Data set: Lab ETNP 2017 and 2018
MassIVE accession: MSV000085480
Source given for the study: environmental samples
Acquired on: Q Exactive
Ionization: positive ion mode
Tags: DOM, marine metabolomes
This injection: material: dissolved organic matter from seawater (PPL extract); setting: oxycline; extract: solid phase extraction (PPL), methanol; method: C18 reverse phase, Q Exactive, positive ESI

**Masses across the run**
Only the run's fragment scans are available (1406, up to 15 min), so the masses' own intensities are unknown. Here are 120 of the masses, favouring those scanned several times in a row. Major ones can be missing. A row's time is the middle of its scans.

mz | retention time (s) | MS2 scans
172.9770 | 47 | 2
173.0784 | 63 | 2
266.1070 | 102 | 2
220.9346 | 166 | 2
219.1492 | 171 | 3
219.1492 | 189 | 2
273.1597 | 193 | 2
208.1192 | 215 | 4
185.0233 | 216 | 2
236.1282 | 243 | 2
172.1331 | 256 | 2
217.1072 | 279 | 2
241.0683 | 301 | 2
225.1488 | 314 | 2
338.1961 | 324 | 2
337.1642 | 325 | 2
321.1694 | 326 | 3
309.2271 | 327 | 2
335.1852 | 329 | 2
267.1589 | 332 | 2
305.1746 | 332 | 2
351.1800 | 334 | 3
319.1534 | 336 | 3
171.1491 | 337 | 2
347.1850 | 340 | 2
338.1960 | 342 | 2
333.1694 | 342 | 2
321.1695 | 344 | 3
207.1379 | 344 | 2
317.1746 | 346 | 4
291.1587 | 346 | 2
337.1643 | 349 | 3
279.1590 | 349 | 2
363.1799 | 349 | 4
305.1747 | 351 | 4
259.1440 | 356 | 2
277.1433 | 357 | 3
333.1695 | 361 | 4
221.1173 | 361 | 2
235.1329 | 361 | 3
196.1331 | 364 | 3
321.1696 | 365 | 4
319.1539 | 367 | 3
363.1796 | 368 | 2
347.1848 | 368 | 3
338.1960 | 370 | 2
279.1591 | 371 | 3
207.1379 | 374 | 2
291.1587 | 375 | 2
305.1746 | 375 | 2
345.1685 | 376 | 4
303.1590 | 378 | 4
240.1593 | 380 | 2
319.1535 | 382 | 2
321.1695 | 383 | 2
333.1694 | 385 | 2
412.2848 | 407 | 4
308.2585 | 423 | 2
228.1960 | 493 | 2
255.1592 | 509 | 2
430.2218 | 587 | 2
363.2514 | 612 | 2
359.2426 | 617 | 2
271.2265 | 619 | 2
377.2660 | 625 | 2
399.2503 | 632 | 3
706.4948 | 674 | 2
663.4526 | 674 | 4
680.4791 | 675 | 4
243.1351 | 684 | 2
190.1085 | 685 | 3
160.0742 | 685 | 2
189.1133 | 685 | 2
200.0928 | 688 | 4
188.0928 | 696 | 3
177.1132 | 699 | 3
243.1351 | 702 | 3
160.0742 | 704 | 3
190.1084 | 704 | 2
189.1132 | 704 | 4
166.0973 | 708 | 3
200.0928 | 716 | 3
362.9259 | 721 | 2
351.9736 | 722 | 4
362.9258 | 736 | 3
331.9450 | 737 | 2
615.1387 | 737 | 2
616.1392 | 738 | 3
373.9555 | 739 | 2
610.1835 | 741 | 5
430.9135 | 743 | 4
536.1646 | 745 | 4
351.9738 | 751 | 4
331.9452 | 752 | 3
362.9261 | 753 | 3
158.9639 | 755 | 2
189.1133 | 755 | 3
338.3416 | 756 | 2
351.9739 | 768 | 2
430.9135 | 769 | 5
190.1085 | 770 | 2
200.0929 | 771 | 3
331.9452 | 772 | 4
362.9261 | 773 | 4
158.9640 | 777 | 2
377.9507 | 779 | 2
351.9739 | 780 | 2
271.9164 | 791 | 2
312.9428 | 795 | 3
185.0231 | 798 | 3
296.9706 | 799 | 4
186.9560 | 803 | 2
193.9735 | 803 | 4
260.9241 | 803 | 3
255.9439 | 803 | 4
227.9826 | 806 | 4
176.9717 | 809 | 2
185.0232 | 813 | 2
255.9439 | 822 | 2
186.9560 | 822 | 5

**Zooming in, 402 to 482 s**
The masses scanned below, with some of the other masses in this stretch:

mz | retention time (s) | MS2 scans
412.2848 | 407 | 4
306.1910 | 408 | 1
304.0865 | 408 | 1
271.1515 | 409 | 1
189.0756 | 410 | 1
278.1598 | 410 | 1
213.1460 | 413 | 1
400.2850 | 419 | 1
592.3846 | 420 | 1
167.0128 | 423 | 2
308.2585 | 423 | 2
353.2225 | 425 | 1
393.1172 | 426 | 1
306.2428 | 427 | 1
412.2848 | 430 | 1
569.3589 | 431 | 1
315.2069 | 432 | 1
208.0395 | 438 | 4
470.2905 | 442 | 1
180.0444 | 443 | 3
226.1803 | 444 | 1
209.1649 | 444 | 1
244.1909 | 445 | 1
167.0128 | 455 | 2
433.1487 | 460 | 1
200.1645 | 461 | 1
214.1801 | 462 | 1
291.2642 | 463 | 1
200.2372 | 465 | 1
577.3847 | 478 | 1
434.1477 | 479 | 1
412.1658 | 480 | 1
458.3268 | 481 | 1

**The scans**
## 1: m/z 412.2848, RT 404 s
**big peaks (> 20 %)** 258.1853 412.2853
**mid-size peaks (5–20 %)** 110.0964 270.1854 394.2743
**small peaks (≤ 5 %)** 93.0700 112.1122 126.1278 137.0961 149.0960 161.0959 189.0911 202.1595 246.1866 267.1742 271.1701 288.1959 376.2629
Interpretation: Composition C26H38NO3+; not identified further. (p = 1.00).
Assigned peaks: m/z 93.0700 C7H9+ | m/z 110.0964 C7H12N+ | m/z 137.0961 C9H13O+ | m/z 189.0911 C12H13O2+ | m/z 202.1595 C14H20N+ | m/z 258.1853 C17H24NO+ (C9H14O2 lost) | m/z 270.1854 C18H24NO+ (C8H14O2 lost) | m/z 288.1959 C18H26NO2+ (C8H12O lost) | m/z 394.2743 C26H36NO2+ (H2O lost) | m/z 412.2853 C26H38NO3+ precursor

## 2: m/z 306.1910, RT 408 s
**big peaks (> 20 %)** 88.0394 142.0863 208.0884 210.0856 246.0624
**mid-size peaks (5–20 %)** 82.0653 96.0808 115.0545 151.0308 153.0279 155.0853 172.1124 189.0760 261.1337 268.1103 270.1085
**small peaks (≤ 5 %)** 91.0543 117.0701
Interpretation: Tentative composition C14H28NO6+. A better scan would help confirm this. (p = 0.73).
Assigned peaks: m/z 82.0653 C5H8N+ | m/z 88.0394 C3H6NO2+ | m/z 91.0543 C7H7+ | m/z 96.0808 C6H10N+ | m/z 115.0545 C9H7+ | m/z 117.0701 C9H9+ | m/z 142.0863 C7H12NO2+ (C7H16O4 lost) | m/z 155.0853 C12H11+ | m/z 172.1124 C12H14N+ | m/z 189.0760 C8H13O5+ (C6H15NO lost) | m/z 261.1337 C12H21O6+ (C2H7N lost)

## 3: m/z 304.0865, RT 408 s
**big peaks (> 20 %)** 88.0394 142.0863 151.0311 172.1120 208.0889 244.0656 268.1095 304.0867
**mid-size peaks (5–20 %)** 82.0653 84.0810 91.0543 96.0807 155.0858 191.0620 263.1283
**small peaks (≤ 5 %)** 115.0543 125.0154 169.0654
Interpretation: Likely formula C14H19Cl2NO2 ([M+H]+, ion C14H20Cl2NO2+). (p = 0.83).
Assigned peaks: m/z 82.0653 C5H8N+ | m/z 84.0810 C5H10N+ | m/z 88.0394 C3H6NO2+ | m/z 91.0543 C7H7+ | m/z 96.0807 C6H10N+ | m/z 115.0543 C9H7+ | m/z 125.0154 C7H6Cl+ (C7H14ClNO2 lost) | m/z 142.0863 C7H12NO2+ (C7H8Cl2 lost) | m/z 151.0311 C9H8Cl+ (C5H12ClNO2 lost) | m/z 155.0858 C12H11+ | m/z 172.1120 C12H14N+ | m/z 191.0620 C12H12Cl+ | m/z 208.0889 C12H15ClN+ (C2H5ClO2 lost) | m/z 244.0656 C12H16Cl2N+ (C2H4O2 lost) | m/z 268.1095 C14H19ClNO2+ (HCl lost) | m/z 304.0867 C14H20Cl2NO2+ precursor

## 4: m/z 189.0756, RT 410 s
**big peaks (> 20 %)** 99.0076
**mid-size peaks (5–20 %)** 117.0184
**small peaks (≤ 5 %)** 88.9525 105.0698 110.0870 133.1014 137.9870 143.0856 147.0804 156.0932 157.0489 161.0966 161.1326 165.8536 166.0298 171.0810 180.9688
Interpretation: Likely formula C8H12O5 ([M+H]+, ion C8H13O5+). (p = 0.86).
Assigned peaks: m/z 99.0076 C4H3O3+ (C4H10O2 lost) | m/z 117.0184 C4H5O4+ (C4H8O lost)

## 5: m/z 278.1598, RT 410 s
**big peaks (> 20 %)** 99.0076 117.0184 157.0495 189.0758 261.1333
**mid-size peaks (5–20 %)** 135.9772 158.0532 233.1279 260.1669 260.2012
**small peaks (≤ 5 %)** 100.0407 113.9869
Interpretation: Likely formula C12H20O6 ([M+NH4]+, ion C12H24NO6+). (p = 0.85).
Assigned peaks: m/z 99.0076 C4H3O3+ | m/z 117.0184 C4H5O4+ (C8H19NO2 lost) | m/z 189.0758 C8H13O5+ (C4H11NO lost) | m/z 261.1333 C12H21O6+ (NH3 lost)

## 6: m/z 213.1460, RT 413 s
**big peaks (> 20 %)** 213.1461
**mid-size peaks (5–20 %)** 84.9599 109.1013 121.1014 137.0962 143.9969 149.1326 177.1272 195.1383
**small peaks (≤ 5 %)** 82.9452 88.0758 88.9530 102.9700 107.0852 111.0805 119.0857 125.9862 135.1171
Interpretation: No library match. No formula scored well. Fragments with one fitting formula: 137.0962 C9H13O+.

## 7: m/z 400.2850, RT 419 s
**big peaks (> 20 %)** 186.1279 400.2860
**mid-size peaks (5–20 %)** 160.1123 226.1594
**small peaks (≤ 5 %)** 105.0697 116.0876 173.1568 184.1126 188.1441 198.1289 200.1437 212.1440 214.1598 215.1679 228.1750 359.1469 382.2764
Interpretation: Tentative composition C25H38NO3+. (p = 0.64).
Assigned peaks: m/z 160.1123 C11H14N+ | m/z 184.1126 C13H14N+ | m/z 186.1279 C13H16N+ | m/z 188.1441 C13H18N+ | m/z 200.1437 C14H18N+ | m/z 212.1440 C15H18N+ (C10H20O3 lost) | m/z 214.1598 C15H20N+ (C10H18O3 lost) | m/z 226.1594 C16H20N+ (C9H18O3 lost) | m/z 228.1750 C16H22N+ (C9H16O3 lost) | m/z 400.2860 C25H38NO3+ precursor

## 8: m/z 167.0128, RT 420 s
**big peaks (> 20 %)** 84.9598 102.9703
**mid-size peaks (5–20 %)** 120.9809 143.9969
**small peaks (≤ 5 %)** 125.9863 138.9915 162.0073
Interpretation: Likely inorganic or metal-containing ion. (p = 0.80)

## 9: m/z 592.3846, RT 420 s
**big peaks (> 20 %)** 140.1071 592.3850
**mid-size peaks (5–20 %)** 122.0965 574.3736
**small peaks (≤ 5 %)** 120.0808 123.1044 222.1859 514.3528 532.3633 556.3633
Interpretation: Composition C33H54NO8+; not identified further. (p = 0.91).
Assigned peaks: m/z 122.0965 C8H12N+ | m/z 140.1071 C8H14NO+ | m/z 532.3633 C31H50NO6+ (C2H4O2 lost) | m/z 574.3736 C33H52NO7+ (H2O lost) | m/z 592.3850 C33H54NO8+ precursor

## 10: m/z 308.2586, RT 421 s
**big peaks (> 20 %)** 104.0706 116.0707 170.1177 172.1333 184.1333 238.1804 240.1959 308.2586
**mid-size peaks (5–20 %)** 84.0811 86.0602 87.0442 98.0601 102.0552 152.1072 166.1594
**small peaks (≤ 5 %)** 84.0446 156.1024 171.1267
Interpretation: Composition C19H34NO2+; not identified further. (p = 1.00).
Assigned peaks: m/z 84.0811 C5H10N+ | m/z 86.0602 C4H8NO+ | m/z 87.0442 C4H7O2+ | m/z 98.0601 C5H8NO+ | m/z 102.0552 C4H8NO2+ | m/z 104.0706 C4H10NO2+ | m/z 116.0707 C5H10NO2+ (C14H24 lost) | m/z 152.1072 C9H14NO+ (C10H20O lost) | m/z 166.1594 C11H20N+ (C8H14O2 lost) | m/z 170.1177 C9H16NO2+ (C10H18 lost) | m/z 172.1333 C9H18NO2+ (C10H16 lost) | m/z 184.1333 C10H18NO2+ (C9H16 lost) | m/z 238.1804 C14H24NO2+ (C5H10 lost) | m/z 240.1959 C14H26NO2+ (C5H8 lost) | m/z 308.2586 C19H34NO2+ precursor

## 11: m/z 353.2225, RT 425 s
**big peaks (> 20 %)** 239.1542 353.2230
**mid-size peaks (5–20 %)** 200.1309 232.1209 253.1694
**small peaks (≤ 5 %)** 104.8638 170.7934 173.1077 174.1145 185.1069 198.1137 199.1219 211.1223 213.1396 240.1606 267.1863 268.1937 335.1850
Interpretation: Composition C22H29N2O2+; not identified further. (p = 0.93).
Assigned peaks: m/z 173.1077 C11H13N2+ (C11H16O2 lost) | m/z 200.1309 C13H16N2+• | m/z 211.1223 C14H15N2+ (C8H14O2 lost) | m/z 213.1396 C14H17N2+ (C8H12O2 lost) | m/z 232.1209 C13H16N2O2+• | m/z 239.1542 C16H19N2+ (C6H10O2 lost) | m/z 253.1694 C17H21N2+ (C5H8O2 lost) | m/z 267.1863 C18H23N2+ (C4H6O2 lost) | m/z 353.2230 C22H29N2O2+ precursor

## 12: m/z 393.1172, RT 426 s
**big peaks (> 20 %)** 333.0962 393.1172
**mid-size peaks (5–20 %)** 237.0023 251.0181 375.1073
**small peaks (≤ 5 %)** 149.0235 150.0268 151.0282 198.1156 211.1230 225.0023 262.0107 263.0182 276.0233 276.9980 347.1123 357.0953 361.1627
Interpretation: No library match. Tentative formulas, best first: C20H20ClF2N2O2+ 0.80. If right, neutral C20H19ClF2N2O2, [M+H]+. Under C20H20ClF2N2O2+: fragments: 375.1073 C20H18ClF2N2O+, 357.0953 C20H16ClF2N2+, 347.1123 C19H18ClF2N2+, 333.0962 C18H16ClF2N2+, 276.9980 C13H4ClF2N2O+, 276.0233 C14H8ClFNO2+, 263.0182 C13H6ClF2N2+, 251.0181 C12H6ClF2N2+, 237.0023 C11H4ClF2N2+, 225.0023 C10H4ClF2N2+, 211.1230 C14H15N2+. Mass differences fit H2O to 375.1073, 2 H2O to 357.0953, CH2O2 to 347.1123, C2H4O2 to 333.0962.

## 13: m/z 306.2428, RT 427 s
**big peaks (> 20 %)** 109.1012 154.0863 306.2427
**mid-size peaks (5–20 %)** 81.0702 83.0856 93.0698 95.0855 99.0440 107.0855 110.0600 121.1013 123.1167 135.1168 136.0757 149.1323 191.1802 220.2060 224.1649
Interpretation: Composition C19H32NO2+; not identified further. (p = 1.00).
Assigned peaks: m/z 81.0702 C6H9+ | m/z 83.0856 C6H11+ | m/z 93.0698 C7H9+ | m/z 95.0855 C7H11+ | m/z 99.0440 C5H7O2+ | m/z 107.0855 C8H11+ (C11H21NO2 lost) | m/z 109.1012 C8H13+ (C11H19NO2 lost) | m/z 110.0600 C6H8NO+ (C13H24O lost) | m/z 121.1013 C9H13+ (C10H19NO2 lost) | m/z 123.1167 C9H15+ (C10H17NO2 lost) | m/z 135.1168 C10H15+ (C9H17NO2 lost) | m/z 136.0757 C8H10NO+ (C11H22O lost) | m/z 149.1323 C11H17+ (C8H15NO2 lost) | m/z 154.0863 C8H12NO2+ (C11H20 lost) | m/z 191.1802 C14H23+ (C5H9NO2 lost) | m/z 220.2060 C15H26N+ (C4H6O2 lost) | m/z 224.1649 C13H22NO2+ (C6H10 lost) | m/z 306.2427 C19H32NO2+ precursor

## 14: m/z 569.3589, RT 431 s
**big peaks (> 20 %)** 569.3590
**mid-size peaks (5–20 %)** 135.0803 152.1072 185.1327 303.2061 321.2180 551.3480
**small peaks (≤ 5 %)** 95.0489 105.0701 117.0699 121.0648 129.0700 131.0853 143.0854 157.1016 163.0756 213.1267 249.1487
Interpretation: Composition C33H49N2O6+; not identified further. (p = 0.99).
Assigned peaks: m/z 95.0489 C6H7O+ | m/z 105.0701 C8H9+ | m/z 117.0699 C9H9+ | m/z 121.0648 C8H9O+ | m/z 129.0700 C10H9+ | m/z 131.0853 C10H11+ | m/z 135.0803 C9H11O+ | m/z 143.0854 C11H11+ | m/z 152.1072 C9H14NO+ | m/z 157.1016 C12H13+ | m/z 163.0756 C10H11O2+ | m/z 185.1327 C14H17+ | m/z 213.1267 C15H17O+ | m/z 249.1487 C15H21O3+ | m/z 303.2061 C18H27N2O2+ | m/z 321.2180 C18H29N2O3+ | m/z 551.3480 C33H47N2O5+ (H2O lost) | m/z 569.3590 C33H49N2O6+ precursor

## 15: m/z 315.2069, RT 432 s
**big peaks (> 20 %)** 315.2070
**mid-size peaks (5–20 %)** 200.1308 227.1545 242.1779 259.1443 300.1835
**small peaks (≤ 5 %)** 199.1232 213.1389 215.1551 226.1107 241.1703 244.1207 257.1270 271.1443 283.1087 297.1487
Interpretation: Composition C19H27N2O2+; not identified further. (p = 0.99).
Assigned peaks: m/z 199.1232 C13H15N2+ (C6H12O2 lost) | m/z 200.1308 C13H16N2+• | m/z 213.1389 C14H17N2+ (C5H10O2 lost) | m/z 215.1551 C14H19N2+ (C5H8O2 lost) | m/z 227.1545 C15H19N2+ (C4H8O2 lost) | m/z 241.1703 C16H21N2+ (C3H6O2 lost) | m/z 242.1779 C16H22N2+• | m/z 259.1443 C15H19N2O2+ (C4H8 lost) | m/z 271.1443 C16H19N2O2+ (C3H8 lost) | m/z 300.1835 C18H24N2O2+• | m/z 315.2070 C19H27N2O2+ precursor

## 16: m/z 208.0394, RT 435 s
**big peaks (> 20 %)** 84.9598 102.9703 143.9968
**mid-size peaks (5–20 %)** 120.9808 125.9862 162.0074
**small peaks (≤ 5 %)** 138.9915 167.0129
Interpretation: Reads as calcium adduct ion (CaC7H10N3O2+). (p = 0.80)

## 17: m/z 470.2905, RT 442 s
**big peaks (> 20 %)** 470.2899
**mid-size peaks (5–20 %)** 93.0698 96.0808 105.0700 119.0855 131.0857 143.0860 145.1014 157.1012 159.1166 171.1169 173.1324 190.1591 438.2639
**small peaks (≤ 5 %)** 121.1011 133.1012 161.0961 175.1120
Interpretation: Composition C28H40NO5+; not identified further. (p = 0.99).
Assigned peaks: m/z 93.0698 C7H9+ | m/z 96.0808 C6H10N+ | m/z 105.0700 C8H9+ | m/z 119.0855 C9H11+ | m/z 121.1011 C9H13+ | m/z 131.0857 C10H11+ | m/z 133.1012 C10H13+ | m/z 143.0860 C11H11+ | m/z 145.1014 C11H13+ | m/z 157.1012 C12H13+ | m/z 159.1166 C12H15+ | m/z 161.0961 C11H13O+ | m/z 171.1169 C13H15+ | m/z 173.1324 C13H17+ | m/z 175.1120 C12H15O+ | m/z 190.1591 C13H20N+ | m/z 438.2639 C27H36NO4+ (CH4O lost) | m/z 470.2899 C28H40NO5+ precursor

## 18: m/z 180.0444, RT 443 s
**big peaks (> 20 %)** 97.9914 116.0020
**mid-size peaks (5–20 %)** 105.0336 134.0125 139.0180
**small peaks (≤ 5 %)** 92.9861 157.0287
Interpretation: Reads as calcium adduct ion (CaC6H10N3O+). (p = 0.51)

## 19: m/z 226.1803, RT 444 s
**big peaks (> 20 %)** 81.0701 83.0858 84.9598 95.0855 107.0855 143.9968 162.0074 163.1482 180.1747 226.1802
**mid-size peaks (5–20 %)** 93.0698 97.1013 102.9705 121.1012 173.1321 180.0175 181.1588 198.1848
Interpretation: Tentative composition C13H24NO2+. (p = 0.80).
Assigned peaks: m/z 81.0701 C6H9+ (C7H15NO2 lost) | m/z 83.0858 C6H11+ (C7H13NO2 lost) | m/z 93.0698 C7H9+ (C6H15NO2 lost) | m/z 95.0855 C7H11+ (C6H13NO2 lost) | m/z 97.1013 C7H13+ (C6H11NO2 lost) | m/z 107.0855 C8H11+ (C5H13NO2 lost) | m/z 121.1012 C9H13+ (C4H11NO2 lost) | m/z 163.1482 C12H19+ (CH5NO2 lost) | m/z 173.1321 C13H17+ (2 H2O + NH3 lost) | m/z 180.1747 C12H22N+ (CH2O2 lost) | m/z 181.1588 C12H21O+ (CH3NO lost) | m/z 198.1848 C12H24NO+ (CO lost) | m/z 226.1802 C13H24NO2+ precursor

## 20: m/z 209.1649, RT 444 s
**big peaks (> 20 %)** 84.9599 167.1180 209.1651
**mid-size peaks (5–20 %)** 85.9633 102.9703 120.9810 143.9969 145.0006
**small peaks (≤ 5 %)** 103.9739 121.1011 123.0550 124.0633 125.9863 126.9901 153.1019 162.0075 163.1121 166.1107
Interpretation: Likely formula C12H20N2O ([M+H]+, ion C12H21N2O+).

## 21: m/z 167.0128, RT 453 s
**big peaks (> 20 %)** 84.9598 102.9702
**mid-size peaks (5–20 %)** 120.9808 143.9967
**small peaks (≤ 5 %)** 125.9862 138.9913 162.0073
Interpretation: Likely inorganic or metal-containing ion. (p = 0.80)

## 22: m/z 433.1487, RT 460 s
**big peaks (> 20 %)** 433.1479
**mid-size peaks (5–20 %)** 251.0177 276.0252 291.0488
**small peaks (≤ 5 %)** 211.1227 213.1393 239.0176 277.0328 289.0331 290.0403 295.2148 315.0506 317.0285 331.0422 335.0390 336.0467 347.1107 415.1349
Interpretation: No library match. Tentative formulas, best first: C22H30BrN2O2+ 0.12.

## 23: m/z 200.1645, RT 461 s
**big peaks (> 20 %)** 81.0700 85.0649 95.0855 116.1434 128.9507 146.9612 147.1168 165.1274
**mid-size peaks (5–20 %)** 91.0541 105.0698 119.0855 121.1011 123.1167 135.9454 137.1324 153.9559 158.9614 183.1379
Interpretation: Composition C11H22NO2+; not identified further. (p = 0.96).
Assigned peaks: m/z 81.0700 C6H9+ (C5H13NO2 lost) | m/z 85.0649 C5H9O+ (C6H13NO lost) | m/z 91.0541 C7H7+ | m/z 95.0855 C7H11+ (C4H11NO2 lost) | m/z 105.0698 C8H9+ | m/z 116.1434 C7H18N+ (C4H4O2 lost) | m/z 119.0855 C9H11+ | m/z 121.1011 C9H13+ | m/z 123.1167 C9H15+ (C2H7NO2 lost) | m/z 137.1324 C10H17+ (CH5NO2 lost) | m/z 147.1168 C11H15+ (2 H2O + NH3 lost) | m/z 165.1274 C11H17O+ (H2O + NH3 lost) | m/z 183.1379 C11H19O2+ (NH3 lost)

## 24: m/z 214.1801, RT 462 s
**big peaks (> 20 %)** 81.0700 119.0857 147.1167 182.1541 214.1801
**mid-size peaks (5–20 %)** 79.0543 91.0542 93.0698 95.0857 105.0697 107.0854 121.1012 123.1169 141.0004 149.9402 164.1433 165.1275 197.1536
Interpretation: Composition C12H24NO2+; not identified further. (p = 1.00).
Assigned peaks: m/z 79.0543 C6H7+ | m/z 81.0700 C6H9+ (C6H15NO2 lost) | m/z 91.0542 C7H7+ | m/z 93.0698 C7H9+ | m/z 95.0857 C7H11+ (C5H13NO2 lost) | m/z 105.0697 C8H9+ | m/z 107.0854 C8H11+ | m/z 119.0857 C9H11+ | m/z 121.1012 C9H13+ | m/z 123.1169 C9H15+ (C3H9NO2 lost) | m/z 147.1167 C11H15+ | m/z 164.1433 C11H18N+ | m/z 165.1275 C11H17O+ | m/z 182.1541 C11H20NO+ (CH4O lost) | m/z 197.1536 C12H21O2+ (NH3 lost) | m/z 214.1801 C12H24NO2+ precursor

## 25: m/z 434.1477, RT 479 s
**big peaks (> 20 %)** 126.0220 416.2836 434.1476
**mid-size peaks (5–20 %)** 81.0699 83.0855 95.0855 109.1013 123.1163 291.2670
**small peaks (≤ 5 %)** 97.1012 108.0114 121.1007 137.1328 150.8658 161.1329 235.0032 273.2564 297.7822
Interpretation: Likely Coelenteramide, O=C(Cc1ccc(O)cc1)Nc1ncc(-c2ccc(O)cc2)nc1Cc1ccccc1 (C25H21N3O3, [M+Na]+). (p = 0.90). Likely class: Benzene and substituted derivatives. This ion alone may not settle the call.
Assigned peaks: m/z 81.0699 C6H9+ | m/z 83.0855 C6H11+ | m/z 95.0855 C7H11+ | m/z 97.1012 C7H13+ | m/z 109.1013 C8H13+ | m/z 434.1476 C25H21N3NaO3+ precursor

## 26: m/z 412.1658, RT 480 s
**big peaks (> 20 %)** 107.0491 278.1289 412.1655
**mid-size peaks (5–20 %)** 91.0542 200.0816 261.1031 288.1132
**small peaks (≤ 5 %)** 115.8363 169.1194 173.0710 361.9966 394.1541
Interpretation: Appears at about the same time as scan 25, and together they fit one molecule, C25H21N3O3, as [M+Na]+ there and [M+H]+ here. Coelenteramide, C25H21N3O3, [M+H]+, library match (level 2). SMILES O=C(Cc1ccc(O)cc1)Nc1ncc(-c2ccc(O)cc2)nc1Cc1ccccc1. Class: Benzene and substituted derivatives.
Assigned peaks: m/z 91.0542 C7H7+ benzyl/tropylium | m/z 107.0491 C7H7O+ hydroxybenzyl | m/z 200.0816 C11H10N3O+ | m/z 261.1031 C17H13N2O+ (piece *c1ncc(-c2ccc(O)cc2)nc1Cc1ccccc1) | m/z 278.1289 C17H16N3O+ (piece *Nc1ncc(-c2ccc(O)cc2)nc1Cc1ccccc1) | m/z 288.1132 C18H14N3O+ (C7H8O2 lost) | m/z 394.1541 C25H20N3O2+ (H2O lost) | m/z 412.1655 C25H22N3O3+ precursor

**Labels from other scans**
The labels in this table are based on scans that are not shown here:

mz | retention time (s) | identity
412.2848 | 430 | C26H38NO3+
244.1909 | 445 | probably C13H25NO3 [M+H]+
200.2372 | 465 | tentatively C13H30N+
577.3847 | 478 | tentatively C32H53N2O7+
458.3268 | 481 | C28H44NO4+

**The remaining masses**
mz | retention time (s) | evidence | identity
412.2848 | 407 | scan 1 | C26H38NO3+
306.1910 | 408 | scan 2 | tentatively C14H28NO6+
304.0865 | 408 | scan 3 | probably C14H19Cl2NO2 [M+H]+
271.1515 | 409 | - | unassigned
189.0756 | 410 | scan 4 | probably C8H12O5 [M+H]+
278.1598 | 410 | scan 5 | probably C12H20O6 [M+NH4]+
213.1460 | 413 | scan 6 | unassigned
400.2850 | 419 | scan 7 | tentatively C25H38NO3+
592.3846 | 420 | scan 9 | C33H54NO8+
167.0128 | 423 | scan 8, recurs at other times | probably an inorganic or metal-containing ion (perhaps background, or a peak's tail)
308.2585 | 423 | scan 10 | C19H34NO2+
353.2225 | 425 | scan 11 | C22H29N2O2+
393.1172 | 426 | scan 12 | unassigned
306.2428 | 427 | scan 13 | C19H32NO2+
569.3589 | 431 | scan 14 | C33H49N2O6+
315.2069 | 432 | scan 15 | C19H27N2O2+
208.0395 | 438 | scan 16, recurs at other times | probably a calcium adduct ion (perhaps background, or a peak's tail)
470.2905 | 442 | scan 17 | C28H40NO5+
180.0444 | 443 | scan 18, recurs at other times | probably a calcium adduct ion (perhaps background, or a peak's tail)
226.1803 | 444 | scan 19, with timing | probably [M+H-H2O]+ of the molecule that gives 244.1909 (C13H25NO3)
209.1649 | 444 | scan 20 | probably C12H20N2O [M+H]+
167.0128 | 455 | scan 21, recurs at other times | probably an inorganic or metal-containing ion (perhaps background, or a peak's tail)
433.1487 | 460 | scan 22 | unassigned
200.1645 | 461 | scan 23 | C11H22NO2+
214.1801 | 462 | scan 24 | C12H24NO2+
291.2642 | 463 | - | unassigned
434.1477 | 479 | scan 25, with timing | probably [M+Na]+ of the molecule that gives 412.1658 (putatively Coelenteramide)
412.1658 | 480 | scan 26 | putatively Coelenteramide, C25H21N3O3 [M+H]+

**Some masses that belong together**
- At 445 s, 2 masses probably come from one molecule, C13H25NO3: 244.1909 [M+H]+ and 226.1803 [M+H-H2O]+.
- At 480 s, 2 masses probably come from one molecule, putatively Coelenteramide (C25H21N3O3): 412.1658 [M+H]+ and 434.1477 [M+Na]+.